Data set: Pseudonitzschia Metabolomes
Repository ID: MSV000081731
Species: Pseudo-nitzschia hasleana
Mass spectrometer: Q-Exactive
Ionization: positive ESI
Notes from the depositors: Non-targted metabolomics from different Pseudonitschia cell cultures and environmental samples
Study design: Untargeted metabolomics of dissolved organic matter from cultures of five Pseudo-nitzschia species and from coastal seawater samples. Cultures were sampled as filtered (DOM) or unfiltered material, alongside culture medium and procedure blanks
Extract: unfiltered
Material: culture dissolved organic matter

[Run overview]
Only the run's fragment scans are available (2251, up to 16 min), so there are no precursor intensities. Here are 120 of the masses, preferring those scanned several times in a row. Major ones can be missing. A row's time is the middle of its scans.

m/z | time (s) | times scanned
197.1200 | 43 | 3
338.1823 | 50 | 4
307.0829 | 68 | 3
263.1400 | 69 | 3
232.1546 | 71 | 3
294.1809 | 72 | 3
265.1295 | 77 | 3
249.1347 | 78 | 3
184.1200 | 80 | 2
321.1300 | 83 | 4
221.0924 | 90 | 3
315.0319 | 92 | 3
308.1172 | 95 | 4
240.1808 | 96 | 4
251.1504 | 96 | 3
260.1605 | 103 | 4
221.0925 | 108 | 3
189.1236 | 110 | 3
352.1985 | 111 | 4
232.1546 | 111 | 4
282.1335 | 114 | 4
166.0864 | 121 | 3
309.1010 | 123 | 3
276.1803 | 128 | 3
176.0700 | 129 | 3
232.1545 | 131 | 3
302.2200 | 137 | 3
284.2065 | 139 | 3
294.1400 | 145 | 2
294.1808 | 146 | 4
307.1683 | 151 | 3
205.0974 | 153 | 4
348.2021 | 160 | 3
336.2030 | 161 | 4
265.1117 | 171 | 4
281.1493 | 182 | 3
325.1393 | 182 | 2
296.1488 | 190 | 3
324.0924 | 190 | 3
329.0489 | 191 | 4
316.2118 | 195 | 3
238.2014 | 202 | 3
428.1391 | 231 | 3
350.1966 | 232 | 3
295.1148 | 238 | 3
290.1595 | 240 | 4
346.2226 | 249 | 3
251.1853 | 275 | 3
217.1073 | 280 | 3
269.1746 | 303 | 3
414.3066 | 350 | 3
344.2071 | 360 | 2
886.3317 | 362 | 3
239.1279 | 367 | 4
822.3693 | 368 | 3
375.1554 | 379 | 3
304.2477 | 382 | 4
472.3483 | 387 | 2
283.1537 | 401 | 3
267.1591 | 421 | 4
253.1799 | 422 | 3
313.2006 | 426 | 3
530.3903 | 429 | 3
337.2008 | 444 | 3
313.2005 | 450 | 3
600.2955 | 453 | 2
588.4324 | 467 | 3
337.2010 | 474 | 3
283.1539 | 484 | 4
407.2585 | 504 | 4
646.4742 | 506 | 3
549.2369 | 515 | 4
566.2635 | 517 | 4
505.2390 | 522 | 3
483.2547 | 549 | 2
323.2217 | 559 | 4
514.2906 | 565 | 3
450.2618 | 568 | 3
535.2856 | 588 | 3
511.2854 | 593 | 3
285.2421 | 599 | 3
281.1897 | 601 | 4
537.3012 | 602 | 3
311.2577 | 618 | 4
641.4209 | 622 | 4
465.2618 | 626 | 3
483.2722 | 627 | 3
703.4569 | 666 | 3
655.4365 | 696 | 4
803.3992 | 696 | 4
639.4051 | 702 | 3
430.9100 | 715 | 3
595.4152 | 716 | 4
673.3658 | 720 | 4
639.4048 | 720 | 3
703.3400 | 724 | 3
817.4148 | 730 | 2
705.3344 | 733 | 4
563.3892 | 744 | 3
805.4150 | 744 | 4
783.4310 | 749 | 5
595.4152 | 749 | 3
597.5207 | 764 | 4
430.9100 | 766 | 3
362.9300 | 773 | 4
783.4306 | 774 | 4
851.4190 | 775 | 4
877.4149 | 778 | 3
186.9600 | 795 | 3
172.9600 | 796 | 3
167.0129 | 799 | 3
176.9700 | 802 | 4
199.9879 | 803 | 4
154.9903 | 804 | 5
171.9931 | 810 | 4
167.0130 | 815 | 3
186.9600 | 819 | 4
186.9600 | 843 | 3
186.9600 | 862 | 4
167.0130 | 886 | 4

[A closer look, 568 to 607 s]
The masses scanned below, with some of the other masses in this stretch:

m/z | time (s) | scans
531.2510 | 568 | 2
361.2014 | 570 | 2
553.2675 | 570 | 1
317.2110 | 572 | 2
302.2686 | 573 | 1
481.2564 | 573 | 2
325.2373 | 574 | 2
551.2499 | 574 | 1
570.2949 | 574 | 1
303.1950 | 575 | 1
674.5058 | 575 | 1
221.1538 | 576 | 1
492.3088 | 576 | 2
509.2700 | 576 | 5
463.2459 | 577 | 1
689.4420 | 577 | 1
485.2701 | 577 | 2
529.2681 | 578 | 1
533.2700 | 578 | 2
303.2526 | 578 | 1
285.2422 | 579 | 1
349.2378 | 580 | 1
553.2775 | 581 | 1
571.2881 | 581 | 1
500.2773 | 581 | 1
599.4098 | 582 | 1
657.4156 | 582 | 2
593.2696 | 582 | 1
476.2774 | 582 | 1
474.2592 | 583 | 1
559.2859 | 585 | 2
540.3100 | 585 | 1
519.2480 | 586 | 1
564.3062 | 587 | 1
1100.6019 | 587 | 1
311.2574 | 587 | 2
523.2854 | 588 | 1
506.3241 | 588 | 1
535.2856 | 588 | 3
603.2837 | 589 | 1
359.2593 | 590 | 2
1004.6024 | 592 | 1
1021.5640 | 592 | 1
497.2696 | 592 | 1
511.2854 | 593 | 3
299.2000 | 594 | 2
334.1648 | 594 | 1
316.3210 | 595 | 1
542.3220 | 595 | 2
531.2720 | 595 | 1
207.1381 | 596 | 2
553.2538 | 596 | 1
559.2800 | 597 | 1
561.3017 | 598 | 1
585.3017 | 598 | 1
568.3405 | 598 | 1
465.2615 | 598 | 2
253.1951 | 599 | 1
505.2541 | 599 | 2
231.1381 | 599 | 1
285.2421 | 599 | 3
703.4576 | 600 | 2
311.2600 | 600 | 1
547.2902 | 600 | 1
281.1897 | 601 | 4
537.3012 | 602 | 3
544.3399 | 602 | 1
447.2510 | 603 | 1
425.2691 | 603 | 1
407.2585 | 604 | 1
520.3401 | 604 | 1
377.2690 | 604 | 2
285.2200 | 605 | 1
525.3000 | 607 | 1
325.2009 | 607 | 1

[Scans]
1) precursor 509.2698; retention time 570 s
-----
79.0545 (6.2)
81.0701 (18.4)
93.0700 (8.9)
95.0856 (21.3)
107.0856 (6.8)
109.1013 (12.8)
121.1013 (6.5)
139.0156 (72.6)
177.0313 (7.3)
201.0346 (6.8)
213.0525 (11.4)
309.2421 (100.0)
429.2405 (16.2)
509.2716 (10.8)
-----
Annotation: Small ions: 121.1013 C9H13+, 109.1013 C8H13+, 107.0856 C8H11+, 95.0856 C7H11+, 93.0700 C7H9+, 81.0701 C6H9+, 79.0545 C6H7+. No formula scored well. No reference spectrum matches.

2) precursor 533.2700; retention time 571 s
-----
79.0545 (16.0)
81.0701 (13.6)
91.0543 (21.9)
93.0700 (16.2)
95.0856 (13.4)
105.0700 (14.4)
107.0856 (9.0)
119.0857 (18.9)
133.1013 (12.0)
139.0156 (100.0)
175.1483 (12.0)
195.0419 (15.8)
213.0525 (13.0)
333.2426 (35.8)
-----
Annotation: Small ions: 133.1013 C10H13+, 119.0857 C9H11+, 107.0856 C8H11+, 105.0700 C8H9+, 95.0856 C7H11+, 93.0700 C7H9+, 91.0543 C7H7+, 81.0701 C6H9+, 79.0545 C6H7+. Commonly read as 91.0543 (benzyl or tropylium), though other structures fit. Formula candidates: C26H46O7PS+, score 0.09. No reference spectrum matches.

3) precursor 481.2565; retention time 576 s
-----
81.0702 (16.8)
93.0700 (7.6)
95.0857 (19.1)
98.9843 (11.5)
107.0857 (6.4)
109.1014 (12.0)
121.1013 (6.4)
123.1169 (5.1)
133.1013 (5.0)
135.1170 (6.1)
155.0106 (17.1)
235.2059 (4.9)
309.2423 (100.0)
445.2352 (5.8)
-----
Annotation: [M+H]+ of LPG 16:2, C22H41O9P. Estimated probability 0.91.
Peaks:
- 81.0702 C6H9+
- 93.0700 C7H9+
- 95.0857 C7H11+
- 98.9843 H4O4P+
- 107.0857 C8H11+
- 109.1014 C8H13+
- 121.1013 C9H13+
- 123.1169 C9H15+
- 133.1013 C10H13+
- 135.1170 C10H15+
- 155.0106 C3H8O5P+
- 235.2059 C16H27O+
- 309.2423 C19H33O3+ loss of C3H9O6P
- 445.2352 C22H38O7P+ loss of 2 H2O

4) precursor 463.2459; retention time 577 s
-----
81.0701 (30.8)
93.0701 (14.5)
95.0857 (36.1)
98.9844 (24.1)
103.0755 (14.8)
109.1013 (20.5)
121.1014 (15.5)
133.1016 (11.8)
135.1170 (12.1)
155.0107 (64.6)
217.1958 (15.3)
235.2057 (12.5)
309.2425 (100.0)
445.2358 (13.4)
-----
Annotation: Comes out with scan 3, and together they fit one molecule, C22H41O9P, as [M+H]+ there and [M+H-H2O]+ here. The ion is then C22H40O8P+.
Peaks:
- 81.0701 C6H9+
- 93.0701 C7H9+
- 95.0857 C7H11+
- 98.9844 H4O4P+
- 103.0755 C5H11O2+
- 109.1013 C8H13+
- 121.1014 C9H13+
- 133.1016 C10H13+
- 135.1170 C10H15+
- 155.0107 C3H8O5P+
- 217.1958 C16H25+
- 235.2057 C16H27O+
- 309.2425 C19H33O3+ loss of C3H7O5P
- 445.2358 C22H38O7P+ loss of H2O

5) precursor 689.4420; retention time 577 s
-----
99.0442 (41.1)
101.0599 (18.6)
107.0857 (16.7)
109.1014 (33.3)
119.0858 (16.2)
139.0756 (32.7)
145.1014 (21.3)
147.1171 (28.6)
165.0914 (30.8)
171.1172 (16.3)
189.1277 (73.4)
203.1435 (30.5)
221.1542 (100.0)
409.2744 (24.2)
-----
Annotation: Formula candidates: C43H61O7+, score 0.74. The first would be C43H60O7 as [M+H]+. Under C43H61O7+: fragment formulas: 409.2744 C27H37O3+, 221.1542 C14H21O2+, 203.1435 C14H19O+, 189.1277 C13H17O+, 171.1172 C13H15+, 165.0914 C10H13O2+, 147.1171 C11H15+, 145.1014 C11H13+, 139.0756 C8H11O2+, 119.0858 C9H11+, 109.1014 C8H13+, 107.0857 C8H11+, 101.0599 C5H9O2+, 99.0442 C5H7O2+. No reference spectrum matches.

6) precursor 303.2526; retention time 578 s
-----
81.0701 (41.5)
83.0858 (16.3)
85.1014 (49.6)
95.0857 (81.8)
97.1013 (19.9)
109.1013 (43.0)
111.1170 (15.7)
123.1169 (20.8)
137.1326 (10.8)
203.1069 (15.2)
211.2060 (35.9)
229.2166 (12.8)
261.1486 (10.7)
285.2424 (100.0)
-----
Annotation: [M+H]+ of C17H34O4. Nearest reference: MG 14:0; the fit is partial. Compound class: monoacylglycerol.
Peaks:
- 81.0701 C6H9+
- 83.0858 C6H11+
- 85.1014 C6H13+
- 95.0857 C7H11+
- 97.1013 C7H13+
- 109.1013 C8H13+
- 111.1170 C8H15+ loss of C9H20O4
- 123.1169 C9H15+
- 137.1326 C10H17+
- 211.2060 C14H27O+ loss of C3H8O3
- 229.2166 C14H29O2+ loss of C3H6O2
- 285.2424 C17H33O3+ loss of H2O

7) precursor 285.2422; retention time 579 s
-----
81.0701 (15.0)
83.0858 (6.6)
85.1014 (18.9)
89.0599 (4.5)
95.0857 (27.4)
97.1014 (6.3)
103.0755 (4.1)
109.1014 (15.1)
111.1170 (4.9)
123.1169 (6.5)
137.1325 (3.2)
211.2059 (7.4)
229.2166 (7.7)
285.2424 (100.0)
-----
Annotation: Appears at about the same time as scan 6, and together they fit one molecule, C17H34O4, as [M+H]+ there and [M+H-H2O]+ here. That would make the ion C17H33O3+.
Peaks:
- 81.0701 C6H9+
- 83.0858 C6H11+
- 85.1014 C6H13+
- 95.0857 C7H11+ loss of C10H22O3
- 97.1014 C7H13+ loss of C10H20O3
- 103.0755 C5H11O2+ loss of C12H22O
- 109.1014 C8H13+ loss of C9H20O3
- 111.1170 C8H15+ loss of C9H18O3
- 123.1169 C9H15+ loss of C8H18O3
- 137.1325 C10H17+ loss of C7H16O3
- 211.2059 C14H27O+ loss of C3H6O2
- 229.2166 C14H29O2+ loss of C3H4O
- 285.2424 precursor

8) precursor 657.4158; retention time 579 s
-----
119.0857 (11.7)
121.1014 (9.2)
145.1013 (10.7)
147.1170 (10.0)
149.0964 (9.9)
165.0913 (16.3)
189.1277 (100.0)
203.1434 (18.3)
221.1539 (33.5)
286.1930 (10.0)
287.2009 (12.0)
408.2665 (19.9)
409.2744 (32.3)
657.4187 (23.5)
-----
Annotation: Tentative composition C42H57O6+. Estimated probability 0.65.
Peaks:
- 119.0857 C9H11+
- 121.1014 C9H13+
- 145.1013 C11H13+
- 147.1170 C11H15+
- 149.0964 C10H13O+
- 165.0913 C10H13O2+
- 189.1277 C13H17O+
- 203.1434 C14H19O+
- 221.1539 C14H21O2+
- 286.1930 C19H26O2+•
- 287.2009 C19H27O2+
- 408.2665 C27H36O3+•
- 409.2744 C27H37O3+
- 657.4187 precursor

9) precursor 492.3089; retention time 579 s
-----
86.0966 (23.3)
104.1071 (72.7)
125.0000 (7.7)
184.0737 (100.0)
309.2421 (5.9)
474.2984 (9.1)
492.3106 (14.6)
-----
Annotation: Lipid: LPC 16:2 (C24H46NO7P, [M+H]+).
Peaks:
- 86.0966 C5H12N+
- 104.1071 C5H14NO+
- 125.0000 C2H6O4P+
- 184.0737 C5H15NO4P+
- 309.2421 C19H33O3+ loss of C5H14NO4P
- 474.2984 C24H45NO6P+ loss of H2O
- 492.3106 precursor

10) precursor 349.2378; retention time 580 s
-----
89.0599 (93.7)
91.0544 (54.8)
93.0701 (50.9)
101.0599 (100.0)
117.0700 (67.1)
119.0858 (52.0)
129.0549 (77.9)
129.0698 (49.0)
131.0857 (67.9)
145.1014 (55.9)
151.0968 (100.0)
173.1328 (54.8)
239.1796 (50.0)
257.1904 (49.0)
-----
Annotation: Ion formula C21H33O4+; adduct and structure open. Estimated probability 1.00.
Peaks:
- 91.0544 C7H7+
- 93.0701 C7H9+
- 101.0599 C5H9O2+
- 117.0700 C9H9+
- 119.0858 C9H11+
- 129.0549 C6H9O3+
- 129.0698 C10H9+
- 131.0857 C10H11+
- 145.1014 C11H13+
- 151.0968 C6H15O4+ loss of C15H18
- 173.1328 C13H17+ loss of C8H16O4
- 239.1796 C18H23+
- 257.1904 C18H25O+ loss of C3H8O3

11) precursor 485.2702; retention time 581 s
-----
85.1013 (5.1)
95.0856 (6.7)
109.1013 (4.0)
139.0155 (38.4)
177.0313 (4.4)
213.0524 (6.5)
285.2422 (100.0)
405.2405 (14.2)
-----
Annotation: Small ions: 95.0856 C7H11+, 85.1013 C6H13+. No formula scored well. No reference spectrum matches.

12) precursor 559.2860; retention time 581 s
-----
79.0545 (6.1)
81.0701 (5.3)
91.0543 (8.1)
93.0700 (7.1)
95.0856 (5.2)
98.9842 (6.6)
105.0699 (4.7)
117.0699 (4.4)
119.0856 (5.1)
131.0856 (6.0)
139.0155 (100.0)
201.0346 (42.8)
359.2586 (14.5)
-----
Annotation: Tentative composition C28H48O7PS+. Estimated probability 0.85.
Peaks:
- 79.0545 C6H7+
- 81.0701 C6H9+
- 91.0543 C7H7+
- 93.0700 C7H9+
- 95.0856 C7H11+
- 98.9842 H4O4P+
- 105.0699 C8H9+
- 117.0699 C9H9+
- 119.0856 C9H11+
- 131.0856 C10H11+
- 139.0155 C3H8O4P+
- 359.2586 C23H35O3+

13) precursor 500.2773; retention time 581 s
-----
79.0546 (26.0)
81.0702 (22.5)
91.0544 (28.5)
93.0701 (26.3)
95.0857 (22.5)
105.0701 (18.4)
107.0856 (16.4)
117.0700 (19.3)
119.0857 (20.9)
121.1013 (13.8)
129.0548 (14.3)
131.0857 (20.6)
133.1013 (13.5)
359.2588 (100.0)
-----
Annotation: Fragments are those of a lysophosphatidylethanolamine. Mass fits LPE 20:5, C25H42NO7P, as [M+H]+.
Peaks:
- 79.0546 C6H7+
- 81.0702 C6H9+
- 91.0544 C7H7+
- 93.0701 C7H9+
- 95.0857 C7H11+
- 105.0701 C8H9+
- 107.0856 C8H11+
- 117.0700 C9H9+
- 119.0857 C9H11+
- 121.1013 C9H13+
- 129.0548 C6H9O3+
- 131.0857 C10H11+
- 133.1013 C10H13+
- 359.2588 C23H35O3+ loss of C2H8NO4P

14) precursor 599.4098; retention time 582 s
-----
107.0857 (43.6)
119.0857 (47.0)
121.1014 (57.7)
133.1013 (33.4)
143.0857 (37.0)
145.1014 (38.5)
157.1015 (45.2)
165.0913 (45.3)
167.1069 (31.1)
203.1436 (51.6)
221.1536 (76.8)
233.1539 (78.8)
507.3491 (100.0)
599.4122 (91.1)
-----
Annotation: Tentative composition C40H55O4+. Estimated probability 0.79.
Peaks:
- 107.0857 C8H11+
- 119.0857 C9H11+
- 121.1014 C9H13+
- 133.1013 C10H13+
- 143.0857 C11H11+
- 145.1014 C11H13+
- 157.1015 C12H13+
- 165.0913 C10H13O2+
- 167.1069 C10H15O2+
- 203.1436 C14H19O+
- 221.1536 C14H21O2+
- 233.1539 C15H21O2+
- 507.3491 C33H47O4+ loss of C7H8
- 599.4122 precursor

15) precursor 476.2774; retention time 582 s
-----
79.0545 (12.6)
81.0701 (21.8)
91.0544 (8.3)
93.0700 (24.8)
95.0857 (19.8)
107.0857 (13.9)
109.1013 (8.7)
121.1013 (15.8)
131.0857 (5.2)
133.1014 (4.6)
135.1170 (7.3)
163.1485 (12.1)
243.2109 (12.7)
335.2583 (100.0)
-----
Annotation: Level 3: LPE 18:3 | C23H42NO7P | [M+H]+.
Peaks:
- 79.0545 C6H7+
- 81.0701 C6H9+
- 91.0544 C7H7+
- 93.0700 C7H9+
- 95.0857 C7H11+
- 107.0857 C8H11+
- 109.1013 C8H13+
- 121.1013 C9H13+
- 131.0857 C10H11+
- 133.1014 C10H13+
- 135.1170 C10H15+
- 163.1485 C12H19+
- 243.2109 C18H27+
- 335.2583 C21H35O3+ loss of C2H8NO4P

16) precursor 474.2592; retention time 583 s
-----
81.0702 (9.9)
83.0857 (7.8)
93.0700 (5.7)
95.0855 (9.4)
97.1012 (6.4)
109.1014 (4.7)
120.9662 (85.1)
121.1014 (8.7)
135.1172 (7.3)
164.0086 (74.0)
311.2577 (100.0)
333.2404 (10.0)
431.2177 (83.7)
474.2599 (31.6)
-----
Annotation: Ion C21H42NNaO7P+, likely [M+Na]+ of C21H42NO7P; structure open. Estimated probability 0.99. Likely class: Glycerophospholipids.
Peaks:
- 81.0702 C6H9+
- 83.0857 C6H11+
- 93.0700 C7H9+
- 95.0855 C7H11+
- 97.1012 C7H13+
- 109.1014 C8H13+
- 121.1014 C9H13+
- 135.1172 C10H15+
- 164.0086 C2H8NNaO4P+
- 311.2577 C19H35O3+ loss of C2H7NNaO4P
- 333.2404 C19H34NaO3+ loss of C2H8NO4P
- 431.2177 C19H37NaO7P+ loss of C2H5N
- 474.2599 precursor

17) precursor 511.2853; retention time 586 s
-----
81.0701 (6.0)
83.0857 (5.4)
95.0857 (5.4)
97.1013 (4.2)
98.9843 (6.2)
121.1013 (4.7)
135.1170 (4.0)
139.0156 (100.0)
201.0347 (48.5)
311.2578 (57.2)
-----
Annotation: Small ions: 95.0857 C7H11+, 83.0857 C6H11+, 81.0701 C6H9+. No formula scored well. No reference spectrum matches.

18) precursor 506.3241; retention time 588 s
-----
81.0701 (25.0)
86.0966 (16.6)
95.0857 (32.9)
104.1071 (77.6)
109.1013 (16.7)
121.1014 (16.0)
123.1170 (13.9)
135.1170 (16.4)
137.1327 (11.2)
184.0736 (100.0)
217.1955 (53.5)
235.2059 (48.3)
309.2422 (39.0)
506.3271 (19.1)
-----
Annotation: LPC 17:2, C25H48NO7P, [M+H]+; lysophosphatidylcholine by its class-specific fragments.
Peaks:
- 81.0701 C6H9+
- 86.0966 C5H12N+
- 95.0857 C7H11+
- 104.1071 C5H14NO+
- 109.1013 C8H13+
- 121.1014 C9H13+
- 123.1170 C9H15+
- 135.1170 C10H15+
- 137.1327 C10H17+
- 184.0736 C5H15NO4P+
- 217.1955 C16H25+
- 235.2059 C16H27O+
- 309.2422 C19H33O3+ loss of C6H16NO4P
- 506.3271 precursor

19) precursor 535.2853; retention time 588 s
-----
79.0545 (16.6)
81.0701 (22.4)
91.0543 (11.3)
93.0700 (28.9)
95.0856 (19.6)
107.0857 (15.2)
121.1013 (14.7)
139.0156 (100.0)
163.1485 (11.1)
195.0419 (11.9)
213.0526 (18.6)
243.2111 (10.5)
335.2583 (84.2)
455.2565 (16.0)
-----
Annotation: Small ions: 163.1485 C12H19+, 121.1013 C9H13+, 107.0857 C8H11+, 95.0856 C7H11+, 93.0700 C7H9+, 91.0543 C7H7+, 81.0701 C6H9+, 79.0545 C6H7+. Formula candidates: C26H48O7PS+, score 0.10. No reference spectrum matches.

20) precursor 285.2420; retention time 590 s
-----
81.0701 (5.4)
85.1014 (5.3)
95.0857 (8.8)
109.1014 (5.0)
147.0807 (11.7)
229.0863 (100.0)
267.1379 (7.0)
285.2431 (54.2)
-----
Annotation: Tentative composition C17H33O3+. This scan alone may not settle the call. Some main peaks are unassigned, so the spectrum may be mixed.

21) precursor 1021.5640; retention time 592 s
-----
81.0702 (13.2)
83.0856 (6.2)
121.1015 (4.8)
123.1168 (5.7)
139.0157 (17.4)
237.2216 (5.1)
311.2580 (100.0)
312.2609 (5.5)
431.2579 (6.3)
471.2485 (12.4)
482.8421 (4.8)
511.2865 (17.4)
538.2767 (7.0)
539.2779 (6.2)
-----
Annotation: Small ions: 123.1168 C9H15+, 83.0856 C6H11+, 81.0702 C6H9+. No formula scored well. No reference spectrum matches.

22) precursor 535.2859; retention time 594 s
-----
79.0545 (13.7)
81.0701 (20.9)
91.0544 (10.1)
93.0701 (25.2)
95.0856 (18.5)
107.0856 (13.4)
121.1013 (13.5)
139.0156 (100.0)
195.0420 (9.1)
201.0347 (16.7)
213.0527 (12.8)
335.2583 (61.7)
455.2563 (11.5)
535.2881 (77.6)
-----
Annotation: Small ions: 121.1013 C9H13+, 107.0856 C8H11+, 95.0856 C7H11+, 93.0701 C7H9+, 91.0544 C7H7+, 81.0701 C6H9+, 79.0545 C6H7+. Formula candidates: C26H48O7PS+, score 0.11. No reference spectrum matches.

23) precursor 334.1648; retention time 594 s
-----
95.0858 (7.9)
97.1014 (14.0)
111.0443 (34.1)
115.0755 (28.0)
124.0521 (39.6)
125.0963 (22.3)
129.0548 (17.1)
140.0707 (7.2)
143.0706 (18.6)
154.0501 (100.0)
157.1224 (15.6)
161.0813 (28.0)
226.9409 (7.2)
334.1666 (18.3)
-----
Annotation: Tentative composition C18H24NO5+. Estimated probability 0.79.
Peaks:
- 95.0858 C7H11+
- 97.1014 C7H13+
- 111.0443 C6H7O2+
- 115.0755 C6H11O2+
- 124.0521 C7H8O2+•
- 125.0963 C8H13O+
- 129.0548 C6H9O3+
- 140.0707 C7H10NO2+ loss of C11H14O3
- 143.0706 C7H11O3+ loss of C11H13NO2
- 154.0501 C7H8NO3+ loss of C11H16O2
- 157.1224 C9H17O2+ loss of C9H7NO3
- 161.0813 C7H13O4+ loss of C11H11NO
- 334.1666 precursor

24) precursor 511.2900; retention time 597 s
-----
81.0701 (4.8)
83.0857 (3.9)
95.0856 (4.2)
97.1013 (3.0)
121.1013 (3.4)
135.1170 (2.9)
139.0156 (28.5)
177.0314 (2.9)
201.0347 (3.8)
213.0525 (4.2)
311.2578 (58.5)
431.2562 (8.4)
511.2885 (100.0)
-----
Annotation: Tentative composition C26H40N4NaO5+. The call may need more than this one scan. Estimated probability 0.52.
Peaks:
- 81.0701 C6H9+
- 83.0857 C6H11+
- 95.0856 C7H11+
- 97.1013 C7H13+
- 121.1013 C9H13+
- 135.1170 C10H15+
- 177.0314 C11H6NaO+
- 213.0525 C11H10NaO3+
- 311.2578 C19H35O3+
- 511.2885 precursor

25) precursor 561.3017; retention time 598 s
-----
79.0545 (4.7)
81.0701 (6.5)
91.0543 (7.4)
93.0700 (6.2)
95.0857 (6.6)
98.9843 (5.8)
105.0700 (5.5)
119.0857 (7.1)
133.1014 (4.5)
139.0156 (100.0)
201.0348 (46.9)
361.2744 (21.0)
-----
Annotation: Small ions: 119.0857 C9H11+, 105.0700 C8H9+, 95.0857 C7H11+, 93.0700 C7H9+, 91.0543 C7H7+, 81.0701 C6H9+. No formula scored well. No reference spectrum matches.

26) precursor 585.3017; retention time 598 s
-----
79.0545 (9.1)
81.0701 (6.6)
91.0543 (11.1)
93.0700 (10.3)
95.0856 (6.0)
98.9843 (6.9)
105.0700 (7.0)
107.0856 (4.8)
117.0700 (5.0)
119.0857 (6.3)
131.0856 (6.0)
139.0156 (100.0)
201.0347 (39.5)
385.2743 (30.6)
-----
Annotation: Small ions: 131.0856 C10H11+, 119.0857 C9H11+, 105.0700 C8H9+, 95.0856 C7H11+, 93.0700 C7H9+, 91.0543 C7H7+, 81.0701 C6H9+, 79.0545 C6H7+. No formula scored well. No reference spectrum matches.

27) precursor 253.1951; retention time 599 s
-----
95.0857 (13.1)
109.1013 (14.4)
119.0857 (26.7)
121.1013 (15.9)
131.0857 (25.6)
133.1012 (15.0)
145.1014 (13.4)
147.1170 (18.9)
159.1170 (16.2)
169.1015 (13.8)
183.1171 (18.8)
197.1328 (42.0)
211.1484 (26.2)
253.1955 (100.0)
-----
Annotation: Ion formula C19H25+; adduct and structure open. Estimated probability 1.00.
Peaks:
- 95.0857 C7H11+ loss of C12H14
- 109.1013 C8H13+ loss of C11H12
- 119.0857 C9H11+ loss of C10H14
- 121.1013 C9H13+ loss of C10H12
- 131.0857 C10H11+ loss of C9H14
- 133.1012 C10H13+ loss of C9H12
- 145.1014 C11H13+ loss of C8H12
- 147.1170 C11H15+ loss of C8H10
- 159.1170 C12H15+ loss of C7H10
- 169.1015 C13H13+ loss of C6H12
- 183.1171 C14H15+ loss of C5H10
- 197.1328 C15H17+ loss of C4H8
- 211.1484 C16H19+ loss of C3H6
- 253.1955 precursor

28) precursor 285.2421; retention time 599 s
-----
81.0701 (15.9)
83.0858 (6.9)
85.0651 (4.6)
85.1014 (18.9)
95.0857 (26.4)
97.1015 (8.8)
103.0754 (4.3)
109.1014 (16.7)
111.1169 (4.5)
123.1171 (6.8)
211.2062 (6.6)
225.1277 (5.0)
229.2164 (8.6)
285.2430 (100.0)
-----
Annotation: Tentatively the lipid MG 14:0 (C17H34O4, [M+H-H2O]+). Estimated probability 0.67.
Peaks:
- 81.0701 C6H9+
- 83.0858 C6H11+
- 85.0651 C5H9O+
- 85.1014 C6H13+
- 95.0857 C7H11+ loss of C10H22O3
- 97.1015 C7H13+ loss of C10H20O3
- 103.0754 C5H11O2+ loss of C12H22O
- 109.1014 C8H13+ loss of C9H20O3
- 111.1169 C8H15+ loss of C9H18O3
- 123.1171 C9H15+ loss of C8H18O3
- 211.2062 C14H27O+ loss of C3H6O2
- 229.2164 C14H29O2+ loss of C3H4O
- 285.2430 precursor

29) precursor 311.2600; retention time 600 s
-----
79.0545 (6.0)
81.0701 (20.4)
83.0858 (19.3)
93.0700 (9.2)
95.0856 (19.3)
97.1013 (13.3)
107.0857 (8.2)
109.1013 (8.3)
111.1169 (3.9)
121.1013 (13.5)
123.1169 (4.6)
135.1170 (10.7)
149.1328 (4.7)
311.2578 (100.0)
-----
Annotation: Tentatively the lipid MG 16:1 (C19H36O4, [M+H-H2O]+). Estimated probability 0.77.
Peaks:
- 79.0545 C6H7+
- 81.0701 C6H9+
- 83.0858 C6H11+
- 93.0700 C7H9+
- 95.0856 C7H11+
- 97.1013 C7H13+
- 107.0857 C8H11+
- 109.1013 C8H13+
- 111.1169 C8H15+
- 121.1013 C9H13+ loss of C10H22O3
- 123.1169 C9H15+ loss of C10H20O3
- 135.1170 C10H15+ loss of C9H20O3
- 149.1328 C11H17+ loss of C8H18O3
- 311.2578 precursor

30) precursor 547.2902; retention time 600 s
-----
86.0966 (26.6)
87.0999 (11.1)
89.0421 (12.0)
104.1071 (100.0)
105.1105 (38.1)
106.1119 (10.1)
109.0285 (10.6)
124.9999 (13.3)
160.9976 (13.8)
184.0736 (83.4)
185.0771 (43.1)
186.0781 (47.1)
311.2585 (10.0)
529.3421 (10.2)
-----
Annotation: Small ions: 109.0285 C6H5O2+, 104.1071 C5H14NO+, 86.0966 C5H12N+. Commonly read as 104.1071 (choline), though other structures fit. No formula scored well. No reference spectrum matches.

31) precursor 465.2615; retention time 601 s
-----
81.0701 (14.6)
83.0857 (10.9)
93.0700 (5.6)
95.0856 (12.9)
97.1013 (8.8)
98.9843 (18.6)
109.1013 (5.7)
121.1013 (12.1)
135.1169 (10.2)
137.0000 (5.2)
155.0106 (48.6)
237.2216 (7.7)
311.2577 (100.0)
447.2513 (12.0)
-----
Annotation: Tentative composition C22H42O8P+. Estimated probability 0.81.
Peaks:
- 81.0701 C6H9+
- 83.0857 C6H11+
- 93.0700 C7H9+
- 95.0856 C7H11+
- 97.1013 C7H13+
- 98.9843 H4O4P+
- 109.1013 C8H13+
- 121.1013 C9H13+
- 135.1169 C10H15+
- 137.0000 C3H6O4P+
- 155.0106 C3H8O5P+
- 237.2216 C16H29O+
- 311.2577 C19H35O3+ loss of C3H7O5P
- 447.2513 C22H40O7P+ loss of H2O

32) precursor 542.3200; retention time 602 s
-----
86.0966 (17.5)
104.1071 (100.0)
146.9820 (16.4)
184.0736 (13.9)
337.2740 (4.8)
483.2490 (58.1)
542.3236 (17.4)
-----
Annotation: Ion C26H50NNaO7P+, likely [M+Na]+ of C26H50NO7P; structure open. Estimated probability 0.99. Likely class: Glycerophospholipids.
Peaks:
- 86.0966 C5H12N+
- 104.1071 C5H14NO+
- 146.9820 C2H5NaO4P+
- 337.2740 C21H37O3+
- 483.2490 C23H41NaO7P+ loss of C3H9N
- 542.3236 precursor

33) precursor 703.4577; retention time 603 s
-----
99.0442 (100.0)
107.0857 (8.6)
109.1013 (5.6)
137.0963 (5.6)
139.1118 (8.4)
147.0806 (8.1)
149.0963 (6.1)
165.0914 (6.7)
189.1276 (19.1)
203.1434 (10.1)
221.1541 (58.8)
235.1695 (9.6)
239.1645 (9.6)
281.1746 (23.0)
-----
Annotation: Formula candidates: C44H63O7+, score 0.75. The first would be C44H62O7 as [M+H]+. Under C44H63O7+: peaks explained: 281.1746 C16H25O4+, 239.1645 C14H23O3+, 235.1695 C15H23O2+, 221.1541 C14H21O2+, 203.1434 C14H19O+, 189.1276 C13H17O+, 165.0914 C10H13O2+, 149.0963 C10H13O+, 147.0806 C10H11O+, 139.1118 C9H15O+, 137.0963 C9H13O+, 109.1013 C8H13+, 107.0857 C8H11+, 99.0442 C5H7O2+. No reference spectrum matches.

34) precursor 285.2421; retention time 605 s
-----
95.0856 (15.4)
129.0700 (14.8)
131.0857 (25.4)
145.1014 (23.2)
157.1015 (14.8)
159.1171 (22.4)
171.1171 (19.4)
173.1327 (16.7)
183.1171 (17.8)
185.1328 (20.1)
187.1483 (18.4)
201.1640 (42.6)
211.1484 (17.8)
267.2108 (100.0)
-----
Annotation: Tentative composition C17H33O3+. This scan alone may not settle the call.

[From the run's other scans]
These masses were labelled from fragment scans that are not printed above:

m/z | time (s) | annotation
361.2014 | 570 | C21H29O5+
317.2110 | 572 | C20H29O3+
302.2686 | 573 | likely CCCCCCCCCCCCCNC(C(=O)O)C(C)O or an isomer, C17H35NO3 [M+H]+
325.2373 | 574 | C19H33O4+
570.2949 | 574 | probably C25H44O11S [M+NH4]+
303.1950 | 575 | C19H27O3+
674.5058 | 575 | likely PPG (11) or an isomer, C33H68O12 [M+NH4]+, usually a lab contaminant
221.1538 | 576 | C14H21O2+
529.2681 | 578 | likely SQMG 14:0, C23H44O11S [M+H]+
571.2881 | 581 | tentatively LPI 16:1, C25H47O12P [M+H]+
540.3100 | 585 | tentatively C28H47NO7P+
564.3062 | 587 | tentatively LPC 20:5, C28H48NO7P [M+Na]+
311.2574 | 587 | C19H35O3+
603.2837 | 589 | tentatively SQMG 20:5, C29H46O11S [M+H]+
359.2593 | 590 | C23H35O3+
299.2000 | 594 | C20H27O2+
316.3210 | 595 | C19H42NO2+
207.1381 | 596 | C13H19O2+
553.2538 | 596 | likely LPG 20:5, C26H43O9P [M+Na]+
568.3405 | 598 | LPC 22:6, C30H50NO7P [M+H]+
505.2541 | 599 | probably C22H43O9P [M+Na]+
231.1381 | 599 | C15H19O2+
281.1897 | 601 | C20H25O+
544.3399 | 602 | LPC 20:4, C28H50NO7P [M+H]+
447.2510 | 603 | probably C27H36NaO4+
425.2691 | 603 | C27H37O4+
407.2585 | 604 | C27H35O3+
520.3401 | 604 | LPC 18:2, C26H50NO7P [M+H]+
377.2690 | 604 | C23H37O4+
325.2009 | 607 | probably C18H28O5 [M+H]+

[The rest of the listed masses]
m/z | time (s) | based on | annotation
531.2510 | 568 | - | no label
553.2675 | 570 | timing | probably [M+H]+ of the molecule that gives 570.2949 (C25H44O11S)
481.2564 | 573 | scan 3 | LPG 16:2, C22H41O9P [M+H]+
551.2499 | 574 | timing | probably [M+Na]+ of the molecule that gives 529.2681 (likely SQMG 14:0)
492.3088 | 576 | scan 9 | LPC 16:2, C24H46NO7P [M+H]+
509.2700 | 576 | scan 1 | no label
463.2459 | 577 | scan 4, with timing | probably [M+H-H2O]+ of the molecule that gives 481.2564 (LPG 16:2)
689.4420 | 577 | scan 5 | no label
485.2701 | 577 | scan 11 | no label
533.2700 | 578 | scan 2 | no label
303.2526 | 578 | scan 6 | tentatively MG 14:0 or an isomer, C17H34O4 [M+H]+
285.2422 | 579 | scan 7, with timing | probably [M+H-H2O]+ of the molecule that gives 303.2526 (tentatively MG 14:0 or an isomer)
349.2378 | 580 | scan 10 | C21H33O4+
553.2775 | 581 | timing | probably [M+H-H2O]+ of the molecule that gives 571.2881 (tentatively LPI 16:1)
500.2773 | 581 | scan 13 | LPE 20:5, C25H42NO7P [M+H]+
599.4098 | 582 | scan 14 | tentatively C40H55O4+
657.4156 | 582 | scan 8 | tentatively C42H57O6+
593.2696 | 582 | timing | probably [M+Na]+ of the molecule that gives 571.2881 (tentatively LPI 16:1)
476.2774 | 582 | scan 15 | LPE 18:3, C23H42NO7P [M+H]+
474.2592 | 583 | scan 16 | probably C21H42NO7P [M+Na]+
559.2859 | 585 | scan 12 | tentatively C28H48O7PS+
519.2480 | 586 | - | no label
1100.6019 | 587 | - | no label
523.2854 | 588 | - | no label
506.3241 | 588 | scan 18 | LPC 17:2, C25H48NO7P [M+H]+
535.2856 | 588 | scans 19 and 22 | no label
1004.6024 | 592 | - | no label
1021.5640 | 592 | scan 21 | no label
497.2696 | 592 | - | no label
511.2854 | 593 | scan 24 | tentatively C26H40N4NaO5+
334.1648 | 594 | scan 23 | tentatively C18H24NO5+
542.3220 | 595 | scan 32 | probably C26H50NO7P [M+Na]+
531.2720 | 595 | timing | probably [M+H]+ of the molecule that gives 553.2538 (likely LPG 20:5)
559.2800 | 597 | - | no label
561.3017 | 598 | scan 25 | no label
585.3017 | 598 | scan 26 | no label
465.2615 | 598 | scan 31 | tentatively C22H42O8P+
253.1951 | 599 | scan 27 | C19H25+
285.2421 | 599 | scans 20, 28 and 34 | tentatively MG 14:0, C17H34O4 [M+H-H2O]+
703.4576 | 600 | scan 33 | no label
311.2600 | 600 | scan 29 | tentatively MG 16:1, C19H36O4 [M+H-H2O]+
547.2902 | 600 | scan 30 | no label
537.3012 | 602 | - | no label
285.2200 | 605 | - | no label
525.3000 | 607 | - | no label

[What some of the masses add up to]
- At 573 s, 2 masses probably come from one molecule, LPG 16:2 (C22H41O9P): 481.2564 [M+H]+ and 463.2459 [M+H-H2O]+.
- At 574 s, 2 masses probably come from one molecule, C25H44O11S: 570.2949 [M+NH4]+ and 553.2675 [M+H]+.
- At 578 s, 2 masses probably come from one molecule, likely SQMG 14:0 (C23H44O11S): 529.2681 [M+H]+ and 551.2499 [M+Na]+.
- At 578 s, 2 masses probably come from one molecule, tentatively MG 14:0 or an isomer (C17H34O4): 303.2526 [M+H]+ and 285.2422 [M+H-H2O]+.
- At 581 s, 3 masses probably come from one molecule, tentatively LPI 16:1 (C25H47O12P): 571.2881 [M+H]+, 593.2696 [M+Na]+ and 553.2775 [M+H-H2O]+.
- At 596 s, 2 masses probably come from one molecule, likely LPG 20:5 (C26H43O9P): 553.2538 [M+Na]+ and 531.2720 [M+H]+.